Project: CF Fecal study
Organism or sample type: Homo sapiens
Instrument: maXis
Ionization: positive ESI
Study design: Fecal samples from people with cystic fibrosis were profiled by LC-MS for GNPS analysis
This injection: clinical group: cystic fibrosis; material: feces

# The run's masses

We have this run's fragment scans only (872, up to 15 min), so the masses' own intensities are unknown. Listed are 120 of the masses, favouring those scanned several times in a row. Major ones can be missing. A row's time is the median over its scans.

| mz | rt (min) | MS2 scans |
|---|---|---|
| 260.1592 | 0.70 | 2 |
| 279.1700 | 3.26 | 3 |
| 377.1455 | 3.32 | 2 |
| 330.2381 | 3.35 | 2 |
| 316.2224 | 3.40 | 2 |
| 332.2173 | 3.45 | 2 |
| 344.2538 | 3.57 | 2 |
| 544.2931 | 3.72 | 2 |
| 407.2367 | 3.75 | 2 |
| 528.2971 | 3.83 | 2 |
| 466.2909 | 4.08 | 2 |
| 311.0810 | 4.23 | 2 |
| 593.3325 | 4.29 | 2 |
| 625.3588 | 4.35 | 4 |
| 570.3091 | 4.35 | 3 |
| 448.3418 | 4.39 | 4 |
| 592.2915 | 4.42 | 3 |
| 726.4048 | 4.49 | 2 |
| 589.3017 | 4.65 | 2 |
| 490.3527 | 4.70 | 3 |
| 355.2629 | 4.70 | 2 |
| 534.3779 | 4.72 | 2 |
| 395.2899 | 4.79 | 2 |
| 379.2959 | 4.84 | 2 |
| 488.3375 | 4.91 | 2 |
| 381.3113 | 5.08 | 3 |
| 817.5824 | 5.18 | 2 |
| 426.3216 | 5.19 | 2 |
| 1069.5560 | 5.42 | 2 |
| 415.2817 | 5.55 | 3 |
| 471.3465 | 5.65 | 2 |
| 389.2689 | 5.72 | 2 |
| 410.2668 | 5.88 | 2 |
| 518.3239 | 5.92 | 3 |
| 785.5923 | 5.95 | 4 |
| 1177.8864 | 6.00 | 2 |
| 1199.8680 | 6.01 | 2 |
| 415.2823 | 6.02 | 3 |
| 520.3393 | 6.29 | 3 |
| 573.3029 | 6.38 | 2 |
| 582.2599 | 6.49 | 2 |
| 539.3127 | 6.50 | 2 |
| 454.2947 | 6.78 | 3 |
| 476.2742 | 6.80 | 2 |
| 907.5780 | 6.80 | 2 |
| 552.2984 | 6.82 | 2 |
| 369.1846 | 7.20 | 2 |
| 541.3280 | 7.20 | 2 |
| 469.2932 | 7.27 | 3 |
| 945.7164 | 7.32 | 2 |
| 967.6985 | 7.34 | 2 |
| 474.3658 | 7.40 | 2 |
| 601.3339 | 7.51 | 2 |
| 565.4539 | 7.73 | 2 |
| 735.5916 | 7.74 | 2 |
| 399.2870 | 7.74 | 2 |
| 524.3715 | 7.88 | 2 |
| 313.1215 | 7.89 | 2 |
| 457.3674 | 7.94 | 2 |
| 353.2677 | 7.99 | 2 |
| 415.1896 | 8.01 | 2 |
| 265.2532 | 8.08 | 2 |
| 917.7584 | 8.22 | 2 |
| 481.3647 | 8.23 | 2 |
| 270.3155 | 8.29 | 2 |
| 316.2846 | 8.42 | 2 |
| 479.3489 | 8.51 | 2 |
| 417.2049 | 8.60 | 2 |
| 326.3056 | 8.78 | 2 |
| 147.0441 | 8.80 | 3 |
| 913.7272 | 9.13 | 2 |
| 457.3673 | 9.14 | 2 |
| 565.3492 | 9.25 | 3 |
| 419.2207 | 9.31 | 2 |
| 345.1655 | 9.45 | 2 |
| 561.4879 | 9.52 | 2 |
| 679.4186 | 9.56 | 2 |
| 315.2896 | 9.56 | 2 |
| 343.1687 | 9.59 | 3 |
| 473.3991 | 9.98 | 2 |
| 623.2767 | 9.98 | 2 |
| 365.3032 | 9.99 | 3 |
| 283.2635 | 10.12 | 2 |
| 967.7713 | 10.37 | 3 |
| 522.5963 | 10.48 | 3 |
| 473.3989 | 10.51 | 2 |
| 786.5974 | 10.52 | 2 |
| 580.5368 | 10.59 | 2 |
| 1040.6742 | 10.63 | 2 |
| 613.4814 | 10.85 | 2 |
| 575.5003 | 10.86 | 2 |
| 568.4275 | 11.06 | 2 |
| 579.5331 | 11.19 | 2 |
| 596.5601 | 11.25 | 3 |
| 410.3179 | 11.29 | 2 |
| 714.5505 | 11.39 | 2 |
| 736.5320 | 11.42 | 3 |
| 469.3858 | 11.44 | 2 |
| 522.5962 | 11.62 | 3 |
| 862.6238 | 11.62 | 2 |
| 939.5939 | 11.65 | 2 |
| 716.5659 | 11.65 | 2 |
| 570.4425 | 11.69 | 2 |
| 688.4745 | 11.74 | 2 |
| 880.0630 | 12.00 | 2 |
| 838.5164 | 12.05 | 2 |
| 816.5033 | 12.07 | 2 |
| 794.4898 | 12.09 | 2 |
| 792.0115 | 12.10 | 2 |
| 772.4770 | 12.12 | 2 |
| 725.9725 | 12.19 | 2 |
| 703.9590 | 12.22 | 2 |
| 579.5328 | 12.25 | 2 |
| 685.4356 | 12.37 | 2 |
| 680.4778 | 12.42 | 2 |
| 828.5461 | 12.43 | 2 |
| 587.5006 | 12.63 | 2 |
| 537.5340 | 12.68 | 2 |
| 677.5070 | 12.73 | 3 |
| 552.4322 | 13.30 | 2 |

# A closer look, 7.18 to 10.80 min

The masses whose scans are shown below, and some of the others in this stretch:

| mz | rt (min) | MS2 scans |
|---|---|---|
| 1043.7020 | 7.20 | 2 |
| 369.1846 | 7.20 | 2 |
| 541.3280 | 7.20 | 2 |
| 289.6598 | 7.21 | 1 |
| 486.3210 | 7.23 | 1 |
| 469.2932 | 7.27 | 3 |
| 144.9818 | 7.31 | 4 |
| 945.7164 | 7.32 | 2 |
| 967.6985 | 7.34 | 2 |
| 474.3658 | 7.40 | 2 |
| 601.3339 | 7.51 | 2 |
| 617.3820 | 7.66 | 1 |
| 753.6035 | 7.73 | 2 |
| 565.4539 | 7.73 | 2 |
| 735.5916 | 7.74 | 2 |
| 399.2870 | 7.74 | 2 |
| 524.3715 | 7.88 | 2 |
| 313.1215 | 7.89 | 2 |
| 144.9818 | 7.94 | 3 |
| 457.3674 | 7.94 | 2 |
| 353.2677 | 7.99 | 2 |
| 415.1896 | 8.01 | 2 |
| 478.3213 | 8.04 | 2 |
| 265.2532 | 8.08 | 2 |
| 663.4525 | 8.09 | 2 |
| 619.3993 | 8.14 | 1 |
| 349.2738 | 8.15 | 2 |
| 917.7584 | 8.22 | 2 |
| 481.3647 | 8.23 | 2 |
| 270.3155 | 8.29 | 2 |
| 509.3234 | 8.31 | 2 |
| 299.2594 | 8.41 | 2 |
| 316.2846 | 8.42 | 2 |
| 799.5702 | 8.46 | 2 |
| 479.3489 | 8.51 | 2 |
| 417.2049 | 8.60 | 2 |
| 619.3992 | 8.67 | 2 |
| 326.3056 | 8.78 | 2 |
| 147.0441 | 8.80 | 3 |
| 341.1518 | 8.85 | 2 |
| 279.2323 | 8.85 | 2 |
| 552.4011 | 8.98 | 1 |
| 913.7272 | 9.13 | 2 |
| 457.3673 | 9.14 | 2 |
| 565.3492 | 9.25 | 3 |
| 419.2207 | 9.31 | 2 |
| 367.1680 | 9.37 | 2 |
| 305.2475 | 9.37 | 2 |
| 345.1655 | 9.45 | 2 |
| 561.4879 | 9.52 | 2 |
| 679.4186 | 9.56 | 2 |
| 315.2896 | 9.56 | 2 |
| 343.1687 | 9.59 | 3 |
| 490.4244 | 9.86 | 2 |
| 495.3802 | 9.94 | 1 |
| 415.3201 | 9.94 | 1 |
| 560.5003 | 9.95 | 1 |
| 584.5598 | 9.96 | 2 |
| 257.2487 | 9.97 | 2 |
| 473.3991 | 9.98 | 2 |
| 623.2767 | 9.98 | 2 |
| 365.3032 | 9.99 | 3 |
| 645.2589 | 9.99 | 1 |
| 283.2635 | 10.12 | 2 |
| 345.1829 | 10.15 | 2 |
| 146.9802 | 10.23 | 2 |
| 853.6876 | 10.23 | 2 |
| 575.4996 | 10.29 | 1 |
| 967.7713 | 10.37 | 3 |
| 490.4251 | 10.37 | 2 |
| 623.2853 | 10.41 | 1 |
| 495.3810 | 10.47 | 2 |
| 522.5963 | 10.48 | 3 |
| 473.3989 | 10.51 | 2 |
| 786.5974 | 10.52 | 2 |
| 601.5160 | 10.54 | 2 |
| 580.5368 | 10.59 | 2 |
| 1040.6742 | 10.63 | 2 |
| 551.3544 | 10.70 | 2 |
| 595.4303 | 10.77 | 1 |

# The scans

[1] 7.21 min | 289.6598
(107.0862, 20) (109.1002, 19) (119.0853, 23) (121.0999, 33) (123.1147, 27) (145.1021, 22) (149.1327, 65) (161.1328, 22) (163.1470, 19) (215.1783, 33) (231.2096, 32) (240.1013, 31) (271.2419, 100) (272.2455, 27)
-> No annotation.

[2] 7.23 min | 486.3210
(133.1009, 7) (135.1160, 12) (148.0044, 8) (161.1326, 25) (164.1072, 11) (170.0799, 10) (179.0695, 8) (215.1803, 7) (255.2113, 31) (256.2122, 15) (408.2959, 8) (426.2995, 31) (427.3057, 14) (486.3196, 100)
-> Tentative composition C29H44NO5+. (p = 0.84).
Assigned peaks:
- 133.1009 = C10H13+
- 135.1160 = C10H15+
- 161.1326 = C12H17+
- 164.1072 = C10H14NO+
- 179.0695 = C10H11O3+
- 215.1803 = C16H23+
- 255.2113 = C19H27+
- 426.2995 = C27H40NO3+ (loss of C2H4O2)
- 486.3196 = precursor

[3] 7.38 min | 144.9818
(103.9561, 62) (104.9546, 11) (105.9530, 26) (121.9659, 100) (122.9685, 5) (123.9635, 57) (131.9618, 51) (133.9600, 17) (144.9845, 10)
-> Likely inorganic or metal-containing ion. (p = 0.80)

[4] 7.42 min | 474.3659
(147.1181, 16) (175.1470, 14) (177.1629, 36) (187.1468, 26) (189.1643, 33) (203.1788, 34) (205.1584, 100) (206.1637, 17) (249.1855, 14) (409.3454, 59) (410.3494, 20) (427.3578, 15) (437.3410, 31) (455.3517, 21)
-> No annotation.

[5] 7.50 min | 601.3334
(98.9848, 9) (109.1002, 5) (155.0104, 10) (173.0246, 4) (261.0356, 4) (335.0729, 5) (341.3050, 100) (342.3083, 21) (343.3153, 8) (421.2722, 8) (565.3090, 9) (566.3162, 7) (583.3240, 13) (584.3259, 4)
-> Likely the lipid LPI 18:0 (C27H53O12P, [M+H]+). (p = 0.79).
Assigned peaks:
- 98.9848 = H4O4P+
- 109.1002 = C8H13+
- 155.0104 = C3H8O5P+
- 261.0356 = C6H14O9P+
- 335.0729 = C9H20O11P+
- 341.3050 = C21H41O3+
- 421.2722 = C21H42O6P+
- 583.3240 = C27H52O11P+ (loss of H2O)

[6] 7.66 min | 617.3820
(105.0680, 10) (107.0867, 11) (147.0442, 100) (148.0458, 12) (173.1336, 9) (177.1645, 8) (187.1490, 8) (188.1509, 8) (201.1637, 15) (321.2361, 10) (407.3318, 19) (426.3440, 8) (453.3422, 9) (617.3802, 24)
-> Tentative composition C39H53O6+. (p = 0.76).
Ranked candidates:
- C=C1CCC2(C(=O)O)CCC3(C)C(=CCC4C5(C)CC(O)C(OC(=O)C=Cc6ccc(O)cc6)C(C)(C)C5CCC43C)C2C1C as [M+H]+, p=10%
- 3-O-trans-p-coumaroyltormentic acid, CC1CCC2(C(=O)O)CCC3(C)C(=CCC4C5(C)CC(O)C(OC(=O)C=Cc6ccc(O)cc6)C(C)(C)C5CCC43C)C2C1(C)O as [M+H-H2O]+, p=7%
- something else, p=83%
Assigned peaks:
- 147.0442 = C9H7O2+
- 177.1645 = C13H21+
- 187.1490 = C14H19+
- 201.1637 = C15H21+
- 407.3318 = C29H43O+
- 617.3802 = precursor

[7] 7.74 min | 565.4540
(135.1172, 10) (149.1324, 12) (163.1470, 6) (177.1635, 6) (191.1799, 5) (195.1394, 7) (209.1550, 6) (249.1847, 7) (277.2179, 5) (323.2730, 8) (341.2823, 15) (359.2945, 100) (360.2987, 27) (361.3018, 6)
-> Fragments with one fitting formula: 149.1324 C11H17+, 135.1172 C10H15+.

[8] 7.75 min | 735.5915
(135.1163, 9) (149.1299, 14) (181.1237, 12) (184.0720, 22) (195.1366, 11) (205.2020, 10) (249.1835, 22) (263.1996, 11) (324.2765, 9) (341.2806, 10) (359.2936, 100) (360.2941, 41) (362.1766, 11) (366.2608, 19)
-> Tentatively CC(CCC(=O)OC1CCC2(C)C(CCC3C2CCC2(C)C(C(C)CCC(=O)O)CCC32)C1)C1CCC2C3CCC4CC(O)CCC4(C)C3CCC12C or a related isomer (C48H78O5, [M+H]+). A better scan would help confirm this. (p = 0.50).
Ranked candidates for C48H78O5 [M+H]+:
- CC(CCC(=O)OC1CCC2(C)C(CCC3C2CCC2(C)C(C(C)CCC(=O)O)CCC32)C1)C1CCC2C3CCC4CC(O)CCC4(C)C3CCC12C, p=18%
- CC(CCC(=O)OC(=O)CCC(C)C1CCC2C3CCC4CC(O)CCC4(C)C3CCC12C)C1CCC2C3CCC4CC(O)CCC4(C)C3CCC12C, p=3%
- something else, p=79%
Assigned peaks:
- 135.1163 = C10H15+
- 249.1835 = C16H25O2+
- 263.1996 = C17H27O2+
- 359.2936 = C24H39O2+

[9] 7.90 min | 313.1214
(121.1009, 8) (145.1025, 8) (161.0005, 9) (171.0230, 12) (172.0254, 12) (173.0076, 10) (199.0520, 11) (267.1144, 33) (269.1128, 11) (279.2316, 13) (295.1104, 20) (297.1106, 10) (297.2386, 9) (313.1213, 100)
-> Neutral losses: H2O to 295.1104, CH2O2 to 267.1144. Fragments with one fitting formula: 121.1009 C9H13+.

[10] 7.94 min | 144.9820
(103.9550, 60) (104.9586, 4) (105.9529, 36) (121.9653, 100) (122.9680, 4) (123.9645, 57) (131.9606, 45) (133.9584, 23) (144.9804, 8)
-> Likely inorganic or metal-containing ion. (p = 0.80)

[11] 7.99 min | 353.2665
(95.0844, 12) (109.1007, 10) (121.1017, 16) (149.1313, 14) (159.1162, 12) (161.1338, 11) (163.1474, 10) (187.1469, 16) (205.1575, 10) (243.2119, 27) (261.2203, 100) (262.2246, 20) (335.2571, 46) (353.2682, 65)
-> A weak lead: MG 18:3, C21H36O4, [M+H]+. (p = 0.55).
Assigned peaks:
- 109.1007 = C8H13+
- 121.1017 = C9H13+
- 159.1162 = C12H15+
- 163.1474 = C12H19+
- 205.1575 = C14H21O+
- 243.2119 = C18H27+
- 261.2203 = C18H29O+ (loss of C3H8O3)
- 335.2571 = C21H35O3+ (loss of H2O)
- 353.2682 = precursor

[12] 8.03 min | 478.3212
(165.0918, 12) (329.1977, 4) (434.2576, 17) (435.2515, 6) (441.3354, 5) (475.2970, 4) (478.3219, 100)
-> Tentative composition C33H40N3+.

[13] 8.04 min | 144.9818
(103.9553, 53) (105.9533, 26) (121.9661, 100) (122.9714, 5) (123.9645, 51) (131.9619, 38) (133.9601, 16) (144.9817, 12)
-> Likely inorganic or metal-containing ion. (p = 0.80)

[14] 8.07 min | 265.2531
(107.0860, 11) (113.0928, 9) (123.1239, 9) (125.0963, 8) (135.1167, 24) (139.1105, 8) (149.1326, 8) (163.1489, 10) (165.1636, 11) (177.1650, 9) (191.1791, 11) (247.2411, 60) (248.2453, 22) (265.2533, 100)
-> Ion C18H33O+, likely [M+H]+ of C18H32O; structure open. (p = 0.70).
Assigned peaks:
- 107.0860 = C8H11+
- 125.0963 = C8H13O+
- 135.1167 = C10H15+
- 149.1326 = C11H17+
- 163.1489 = C12H19+
- 165.1636 = C12H21+
- 191.1791 = C14H23+ (loss of C4H10O)
- 247.2411 = C18H31+ (loss of H2O)
- 265.2533 = precursor

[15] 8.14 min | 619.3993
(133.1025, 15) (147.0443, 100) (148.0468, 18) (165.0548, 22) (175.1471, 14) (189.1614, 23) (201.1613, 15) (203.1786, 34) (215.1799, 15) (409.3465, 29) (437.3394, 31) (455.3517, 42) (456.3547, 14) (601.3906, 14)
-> Tentatively 3-O-cis-Coumaroylmaslinic acid, CC1(C)CCC2(C(=O)O)CCC3(C)C(=CCC4C5(C)CC(O)C(OC(=O)C=Cc6ccc(O)cc6)C(C)(C)C5CCC43C)C2C1 or a related isomer (C39H54O6, [M+H]+). (p = 0.51).
Ranked candidates for C39H54O6 [M+H]+:
- 3-O-cis-Coumaroylmaslinic acid, CC1(C)CCC2(C(=O)O)CCC3(C)C(=CCC4C5(C)CC(O)C(OC(=O)C=Cc6ccc(O)cc6)C(C)(C)C5CCC43C)C2C1, p=8%
- CC1CCC2(C(=O)O)CCC3(C)C(=CCC4C5(C)CC(O)C(OC(=O)C=Cc6ccc(O)cc6)C(C)(C)C5CCC43C)C2C1C, p=8%
- something else, p=84%
Assigned peaks:
- 147.0443 = C9H7O2+
- 165.0548 = C9H9O3+
- 175.1471 = C13H19+
- 203.1786 = C15H23+
- 215.1799 = C16H23+
- 409.3465 = C29H45O+
- 437.3394 = C30H45O2+
- 455.3517 = C30H47O3+
- 601.3906 = C39H53O5+ (loss of H2O)

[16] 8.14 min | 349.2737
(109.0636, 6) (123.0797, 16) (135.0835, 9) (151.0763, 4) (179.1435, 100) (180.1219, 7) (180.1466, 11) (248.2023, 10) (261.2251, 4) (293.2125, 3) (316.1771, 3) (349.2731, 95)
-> Ion formula C22H37O3+; adduct and structure open. A better scan would help confirm this. (p = 0.95).
Ranked candidates for C22H36O3 [M+H]+:
- 12,15-Epoxy-13,14-dimethyleicosa-10,12,14-trienoic acid, CCCCCc1oc(C=CCCCCCCCCC(=O)O)c(C)c1C, p=37%
- something else, p=63%
Assigned peaks:
- 123.0797 = C8H11O+
- 179.1435 = C12H19O+
- 349.2731 = precursor

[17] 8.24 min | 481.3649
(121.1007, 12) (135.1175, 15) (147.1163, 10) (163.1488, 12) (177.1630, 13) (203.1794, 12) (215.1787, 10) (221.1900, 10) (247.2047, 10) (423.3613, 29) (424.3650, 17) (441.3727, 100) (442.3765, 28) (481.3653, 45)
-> Ion C30H50NaO3+, likely [M+Na]+ of C30H50O3; structure open. (p = 0.83).
Assigned peaks:
- 121.1007 = C9H13+
- 135.1175 = C10H15+
- 147.1163 = C11H15+
- 163.1488 = C12H19+
- 177.1630 = C13H21+
- 203.1794 = C15H23+
- 215.1787 = C16H23+
- 221.1900 = C15H25O+
- 247.2047 = C17H27O+
- 424.3650 = C28H49NaO+•
- 481.3653 = precursor

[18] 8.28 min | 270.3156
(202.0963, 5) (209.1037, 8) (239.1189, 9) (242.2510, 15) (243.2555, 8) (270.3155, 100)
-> Ion formula C18H40N+; adduct and structure open.

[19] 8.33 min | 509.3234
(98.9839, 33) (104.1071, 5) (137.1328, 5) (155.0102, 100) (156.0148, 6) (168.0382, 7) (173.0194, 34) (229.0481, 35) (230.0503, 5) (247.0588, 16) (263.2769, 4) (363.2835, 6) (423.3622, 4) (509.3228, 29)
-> A weak lead: LPG O-19:2, C25H49O8P, [M+H]+. (p = 0.64).
Assigned peaks:
- 98.9839 = H4O4P+
- 137.1328 = C10H17+
- 155.0102 = C3H8O5P+
- 509.3228 = precursor

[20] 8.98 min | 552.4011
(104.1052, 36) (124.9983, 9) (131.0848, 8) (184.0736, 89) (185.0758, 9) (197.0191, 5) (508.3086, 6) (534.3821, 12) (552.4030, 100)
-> A weak lead: LPC 20:0, C28H58NO7P, [M+H]+. A better scan would help confirm this. (p = 0.61).
Assigned peaks:
- 131.0848 = C10H11+
- 184.0736 = C5H15NO4P+
- 552.4030 = precursor

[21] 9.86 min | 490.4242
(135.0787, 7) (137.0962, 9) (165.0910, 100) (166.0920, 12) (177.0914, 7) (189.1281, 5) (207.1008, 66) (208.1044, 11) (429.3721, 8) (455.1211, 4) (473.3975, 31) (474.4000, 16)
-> Likely alpha-TOCHOPHERYL ACETATE, CC(=O)Oc1c(C)c(C)c2c(c1C)CCC(C)(CCCC(C)CCCC(C)CCCC(C)C)O2 or a close isomer (C31H52O3, [M+NH4]+). (p = 0.77).
Assigned peaks:
- 137.0962 = C9H13O+
- 165.0910 = C10H13O2+
- 177.0914 = C11H13O2+
- 189.1281 = C13H17O+
- 207.1008 = C12H15O3+
- 429.3721 = C29H49O2+ (loss of C2H7NO)
- 473.3975 = C31H53O3+ (loss of NH3)

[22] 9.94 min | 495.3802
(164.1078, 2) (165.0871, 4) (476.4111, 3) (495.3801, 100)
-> Appears at about the same time as scan 21, and together they fit one molecule, C31H52O3, as [M+NH4]+ there and [M+Na]+ here. So this ion is probably C31H52NaO3+.

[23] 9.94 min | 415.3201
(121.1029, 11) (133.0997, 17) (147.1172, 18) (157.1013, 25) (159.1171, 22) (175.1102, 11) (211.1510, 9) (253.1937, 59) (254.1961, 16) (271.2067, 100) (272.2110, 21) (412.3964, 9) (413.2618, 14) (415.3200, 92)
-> Likely diosgenin, CC1CCC2(OC1)OC1CC3C4CC=C5CC(O)CCC5(C)C4CCC3(C)C1C2C or a close isomer (C27H42O3, [M+H]+). A better scan would help confirm this. (p = 0.72).
Ranked candidates for C27H42O3 [M+H]+:
- diosgenin, CC1CCC2(OC1)OC1CC3C4CC=C5CC(O)CCC5(C)C4CCC3(C)C1C2C, p=40%
- CC1CCC2(OC1)OC1CC3C4CC(O)C5CC=CCC5(C)C4CCC3(C)C1C2C, p=6%
- Pseudodiosgenin, CC1=C(CCC(C)CO)OC2CC3C4CC=C5CC(O)CCC5(C)C4CCC3(C)C12, p=3%
- something else, p=51%
Assigned peaks:
- 147.1172 = C11H15+
- 157.1013 = C12H13+
- 159.1171 = C12H15+
- 253.1937 = C19H25+
- 271.2067 = C19H27O+
- 415.3200 = precursor

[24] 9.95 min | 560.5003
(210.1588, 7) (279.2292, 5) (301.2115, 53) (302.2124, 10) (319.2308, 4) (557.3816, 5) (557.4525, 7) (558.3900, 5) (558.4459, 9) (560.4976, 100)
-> Ion formula C34H67NNaO3+; adduct and structure open. This ion alone may not settle the call.

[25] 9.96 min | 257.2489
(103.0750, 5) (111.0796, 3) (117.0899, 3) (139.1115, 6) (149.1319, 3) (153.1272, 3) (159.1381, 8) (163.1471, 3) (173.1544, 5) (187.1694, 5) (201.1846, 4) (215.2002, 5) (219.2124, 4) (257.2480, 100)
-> Tentative composition C16H33O2+. (p = 0.80).
Ranked candidates for C16H32O2 [M+H]+:
- Methyl pentadecanoate, CCCCCCCCCCCCCCC(=O)OC, p=18%
- something else, p=82%
Assigned peaks:
- 103.0750 = C5H11O2+
- 111.0796 = C7H11O+
- 139.1115 = C9H15O+
- 159.1381 = C9H19O2+ (loss of C7H14)
- 173.1544 = C10H21O2+ (loss of C6H12)
- 187.1694 = C11H23O2+ (loss of C5H10)
- 201.1846 = C12H25O2+ (loss of C4H8)
- 215.2002 = C13H27O2+ (loss of C3H6)
- 257.2480 = precursor

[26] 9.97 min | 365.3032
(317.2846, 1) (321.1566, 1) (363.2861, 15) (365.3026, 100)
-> Tentative composition C21H42NaO3+.

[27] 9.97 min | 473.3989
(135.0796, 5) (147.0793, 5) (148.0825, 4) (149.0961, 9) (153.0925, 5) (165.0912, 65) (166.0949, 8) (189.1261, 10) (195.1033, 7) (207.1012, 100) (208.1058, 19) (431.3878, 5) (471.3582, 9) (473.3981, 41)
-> Tentatively alpha-TOCHOPHERYL ACETATE, CC(=O)Oc1c(C)c(C)c2c(c1C)CCC(C)(CCCC(C)CCCC(C)CCCC(C)C)O2 or a related isomer (C31H52O3, [M+H]+). (p = 0.67).
Assigned peaks:
- 135.0796 = C9H11O+
- 149.0961 = C10H13O+
- 165.0912 = C10H13O2+
- 207.1012 = C12H15O3+
- 431.3878 = C29H51O2+ (loss of C2H2O)
- 473.3981 = precursor

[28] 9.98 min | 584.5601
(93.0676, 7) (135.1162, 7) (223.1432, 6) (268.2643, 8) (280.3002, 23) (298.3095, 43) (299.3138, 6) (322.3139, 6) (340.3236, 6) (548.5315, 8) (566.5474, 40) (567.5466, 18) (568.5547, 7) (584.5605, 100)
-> Ion C36H74NO4+, likely [M+H]+ of C36H73NO4; structure open. A better scan would help confirm this. (p = 0.87).
Assigned peaks:
- 135.1162 = C10H15+
- 268.2643 = C17H34NO+
- 280.3002 = C19H38N+
- 298.3095 = C19H40NO+
- 566.5474 = C36H72NO3+ (loss of H2O)
- 584.5605 = precursor

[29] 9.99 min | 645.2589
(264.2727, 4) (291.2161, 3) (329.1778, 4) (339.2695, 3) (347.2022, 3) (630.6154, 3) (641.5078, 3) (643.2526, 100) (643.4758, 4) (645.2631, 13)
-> Tentative composition C33H42ClN2O9+. Some main peaks are unassigned, so the spectrum may be mixed.

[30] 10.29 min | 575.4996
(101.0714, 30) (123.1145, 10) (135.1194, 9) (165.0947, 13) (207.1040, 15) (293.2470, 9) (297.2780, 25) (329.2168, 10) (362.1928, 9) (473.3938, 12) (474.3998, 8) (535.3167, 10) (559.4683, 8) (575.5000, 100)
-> Tentative composition C35H68NaO4+. A better scan would help confirm this.

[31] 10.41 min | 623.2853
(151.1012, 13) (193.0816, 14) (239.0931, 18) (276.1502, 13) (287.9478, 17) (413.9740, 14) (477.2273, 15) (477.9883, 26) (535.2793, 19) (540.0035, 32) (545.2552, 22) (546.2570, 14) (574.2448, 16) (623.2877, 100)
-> Tentative composition C36H39N4O6+.

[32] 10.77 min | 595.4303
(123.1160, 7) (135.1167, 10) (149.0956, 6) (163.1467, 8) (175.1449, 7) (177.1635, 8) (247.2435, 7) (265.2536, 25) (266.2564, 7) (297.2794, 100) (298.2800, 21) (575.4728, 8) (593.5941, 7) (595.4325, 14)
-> Fragments with one fitting formula: 135.1167 C10H15+, 123.1160 C9H15+.

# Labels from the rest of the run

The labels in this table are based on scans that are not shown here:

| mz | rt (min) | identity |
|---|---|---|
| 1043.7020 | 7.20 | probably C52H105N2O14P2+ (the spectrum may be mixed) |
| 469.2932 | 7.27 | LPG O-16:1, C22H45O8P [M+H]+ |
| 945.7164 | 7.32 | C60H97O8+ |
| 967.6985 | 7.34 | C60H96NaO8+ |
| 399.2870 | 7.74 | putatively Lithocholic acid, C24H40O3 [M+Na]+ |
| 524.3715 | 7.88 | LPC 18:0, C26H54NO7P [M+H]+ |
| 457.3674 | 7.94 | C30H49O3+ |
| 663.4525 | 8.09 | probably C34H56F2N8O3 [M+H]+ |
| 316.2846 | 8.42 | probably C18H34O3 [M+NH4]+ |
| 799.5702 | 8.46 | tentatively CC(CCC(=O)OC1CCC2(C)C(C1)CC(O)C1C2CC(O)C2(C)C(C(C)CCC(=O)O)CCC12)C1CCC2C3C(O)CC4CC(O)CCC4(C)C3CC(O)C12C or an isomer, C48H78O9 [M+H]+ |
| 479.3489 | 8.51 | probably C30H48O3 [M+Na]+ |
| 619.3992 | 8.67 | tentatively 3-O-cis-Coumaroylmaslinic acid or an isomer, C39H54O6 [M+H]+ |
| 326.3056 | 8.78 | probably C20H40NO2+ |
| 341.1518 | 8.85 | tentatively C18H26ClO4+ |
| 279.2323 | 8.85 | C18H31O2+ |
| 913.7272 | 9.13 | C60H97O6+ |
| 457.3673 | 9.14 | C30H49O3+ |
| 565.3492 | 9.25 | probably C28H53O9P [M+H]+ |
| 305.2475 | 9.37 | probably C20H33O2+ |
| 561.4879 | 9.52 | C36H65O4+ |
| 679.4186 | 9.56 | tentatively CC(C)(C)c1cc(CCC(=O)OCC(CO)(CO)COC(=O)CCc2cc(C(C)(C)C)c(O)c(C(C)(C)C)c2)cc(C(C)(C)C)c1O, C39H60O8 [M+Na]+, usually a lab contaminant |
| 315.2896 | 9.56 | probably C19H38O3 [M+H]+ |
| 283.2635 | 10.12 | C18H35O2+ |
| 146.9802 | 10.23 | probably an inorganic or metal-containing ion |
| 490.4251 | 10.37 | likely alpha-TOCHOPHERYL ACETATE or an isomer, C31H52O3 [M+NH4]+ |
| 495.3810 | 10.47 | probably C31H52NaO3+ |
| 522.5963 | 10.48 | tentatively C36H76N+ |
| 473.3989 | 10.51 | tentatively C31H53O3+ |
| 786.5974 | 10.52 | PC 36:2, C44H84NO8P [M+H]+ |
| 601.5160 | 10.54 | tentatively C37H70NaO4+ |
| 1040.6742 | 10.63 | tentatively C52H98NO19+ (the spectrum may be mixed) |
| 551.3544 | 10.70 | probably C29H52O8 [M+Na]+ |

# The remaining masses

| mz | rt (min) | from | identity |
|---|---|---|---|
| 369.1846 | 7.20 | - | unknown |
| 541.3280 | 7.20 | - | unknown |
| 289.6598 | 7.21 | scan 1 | unknown |
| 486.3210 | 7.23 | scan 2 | tentatively C29H44NO5+ |
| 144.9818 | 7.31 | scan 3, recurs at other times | probably an inorganic or metal-containing ion (perhaps background, or a peak's tail) |
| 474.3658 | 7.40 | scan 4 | unknown |
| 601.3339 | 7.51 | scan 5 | likely LPI 18:0, C27H53O12P [M+H]+ |
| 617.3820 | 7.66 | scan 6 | tentatively C39H53O6+ |
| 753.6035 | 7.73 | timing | probably [2M+H]+ of the molecule that gives 399.2870 (putatively Lithocholic acid) |
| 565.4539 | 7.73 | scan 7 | unknown |
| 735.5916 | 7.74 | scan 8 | tentatively CC(CCC(=O)OC1CCC2(C)C(CCC3C2CCC2(C)C(C(C)CCC(=O)O)CCC32)C1)C1CCC2C3CCC4CC(O)CCC4(C)C3CCC12C or an isomer, C48H78O5 [M+H]+ |
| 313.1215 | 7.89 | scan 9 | unknown |
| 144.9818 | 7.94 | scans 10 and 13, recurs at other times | probably an inorganic or metal-containing ion (perhaps background, or a peak's tail) |
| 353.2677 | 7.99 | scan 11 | tentatively MG 18:3, C21H36O4 [M+H]+ |
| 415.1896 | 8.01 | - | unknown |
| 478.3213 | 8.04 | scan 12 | tentatively C33H40N3+ |
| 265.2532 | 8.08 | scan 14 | probably C18H32O [M+H]+ |
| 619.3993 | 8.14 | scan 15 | tentatively 3-O-cis-Coumaroylmaslinic acid or an isomer, C39H54O6 [M+H]+ |
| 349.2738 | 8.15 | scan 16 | probably C22H37O3+ |
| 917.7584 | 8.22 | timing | probably [2M+H]+ of the molecule that gives 481.3647 (C30H50O3) |
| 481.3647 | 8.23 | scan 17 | probably C30H50O3 [M+Na]+ |
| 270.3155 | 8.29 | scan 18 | probably C18H40N+ |
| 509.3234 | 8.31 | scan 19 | tentatively LPG O-19:2, C25H49O8P [M+H]+ |
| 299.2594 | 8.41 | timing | probably [M+H]+ of the molecule that gives 316.2846 (C18H34O3) |
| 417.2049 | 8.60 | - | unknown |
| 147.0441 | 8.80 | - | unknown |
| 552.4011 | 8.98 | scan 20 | tentatively LPC 20:0, C28H58NO7P [M+H]+ |
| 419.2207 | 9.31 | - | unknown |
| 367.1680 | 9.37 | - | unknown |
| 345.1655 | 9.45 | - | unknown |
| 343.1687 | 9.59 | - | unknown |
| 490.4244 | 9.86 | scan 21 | likely alpha-TOCHOPHERYL ACETATE or an isomer, C31H52O3 [M+NH4]+ |
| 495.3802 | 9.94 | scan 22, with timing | probably [M+Na]+ of the molecule that gives 490.4244 (likely alpha-TOCHOPHERYL ACETATE or an isomer) |
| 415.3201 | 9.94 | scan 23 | likely diosgenin or an isomer, C27H42O3 [M+H]+ |
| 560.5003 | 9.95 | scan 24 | probably C34H67NNaO3+ |
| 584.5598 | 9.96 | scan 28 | probably C36H73NO4 [M+H]+ |
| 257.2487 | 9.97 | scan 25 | tentatively C16H33O2+ |
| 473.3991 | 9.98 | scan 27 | tentatively alpha-TOCHOPHERYL ACETATE or an isomer, C31H52O3 [M+H]+ |
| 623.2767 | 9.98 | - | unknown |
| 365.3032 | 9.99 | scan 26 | tentatively C21H42NaO3+ |
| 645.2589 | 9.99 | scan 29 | tentatively C33H42ClN2O9+ (the spectrum may be mixed) |
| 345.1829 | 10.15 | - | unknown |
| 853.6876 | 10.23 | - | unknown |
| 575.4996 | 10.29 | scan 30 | tentatively C35H68NaO4+ |
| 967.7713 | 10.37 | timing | probably [2M+Na]+ of the molecule that gives 490.4251 (likely alpha-TOCHOPHERYL ACETATE or an isomer) |
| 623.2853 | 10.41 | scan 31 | tentatively C36H39N4O6+ |
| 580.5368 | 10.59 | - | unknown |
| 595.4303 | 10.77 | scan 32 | unknown |

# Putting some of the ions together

- At 7.74 min, 2 masses probably come from one molecule, putatively Lithocholic acid (C24H40O3): 399.2870 [M+Na]+ and 753.6035 [2M+H]+.
- At 8.23 min, 2 masses probably come from one molecule, C30H50O3: 481.3647 [M+Na]+ and 917.7584 [2M+H]+.
- At 8.42 min, 2 masses probably come from one molecule, C18H34O3: 316.2846 [M+NH4]+ and 299.2594 [M+H]+.
- At 9.86 min, 2 masses probably come from one molecule, likely alpha-TOCHOPHERYL ACETATE or an isomer (C31H52O3): 490.4244 [M+NH4]+ and 495.3802 [M+Na]+.
- At 10.37 min, 2 masses probably come from one molecule, likely alpha-TOCHOPHERYL ACETATE or an isomer (C31H52O3): 490.4251 [M+NH4]+ and 967.7713 [2M+Na]+.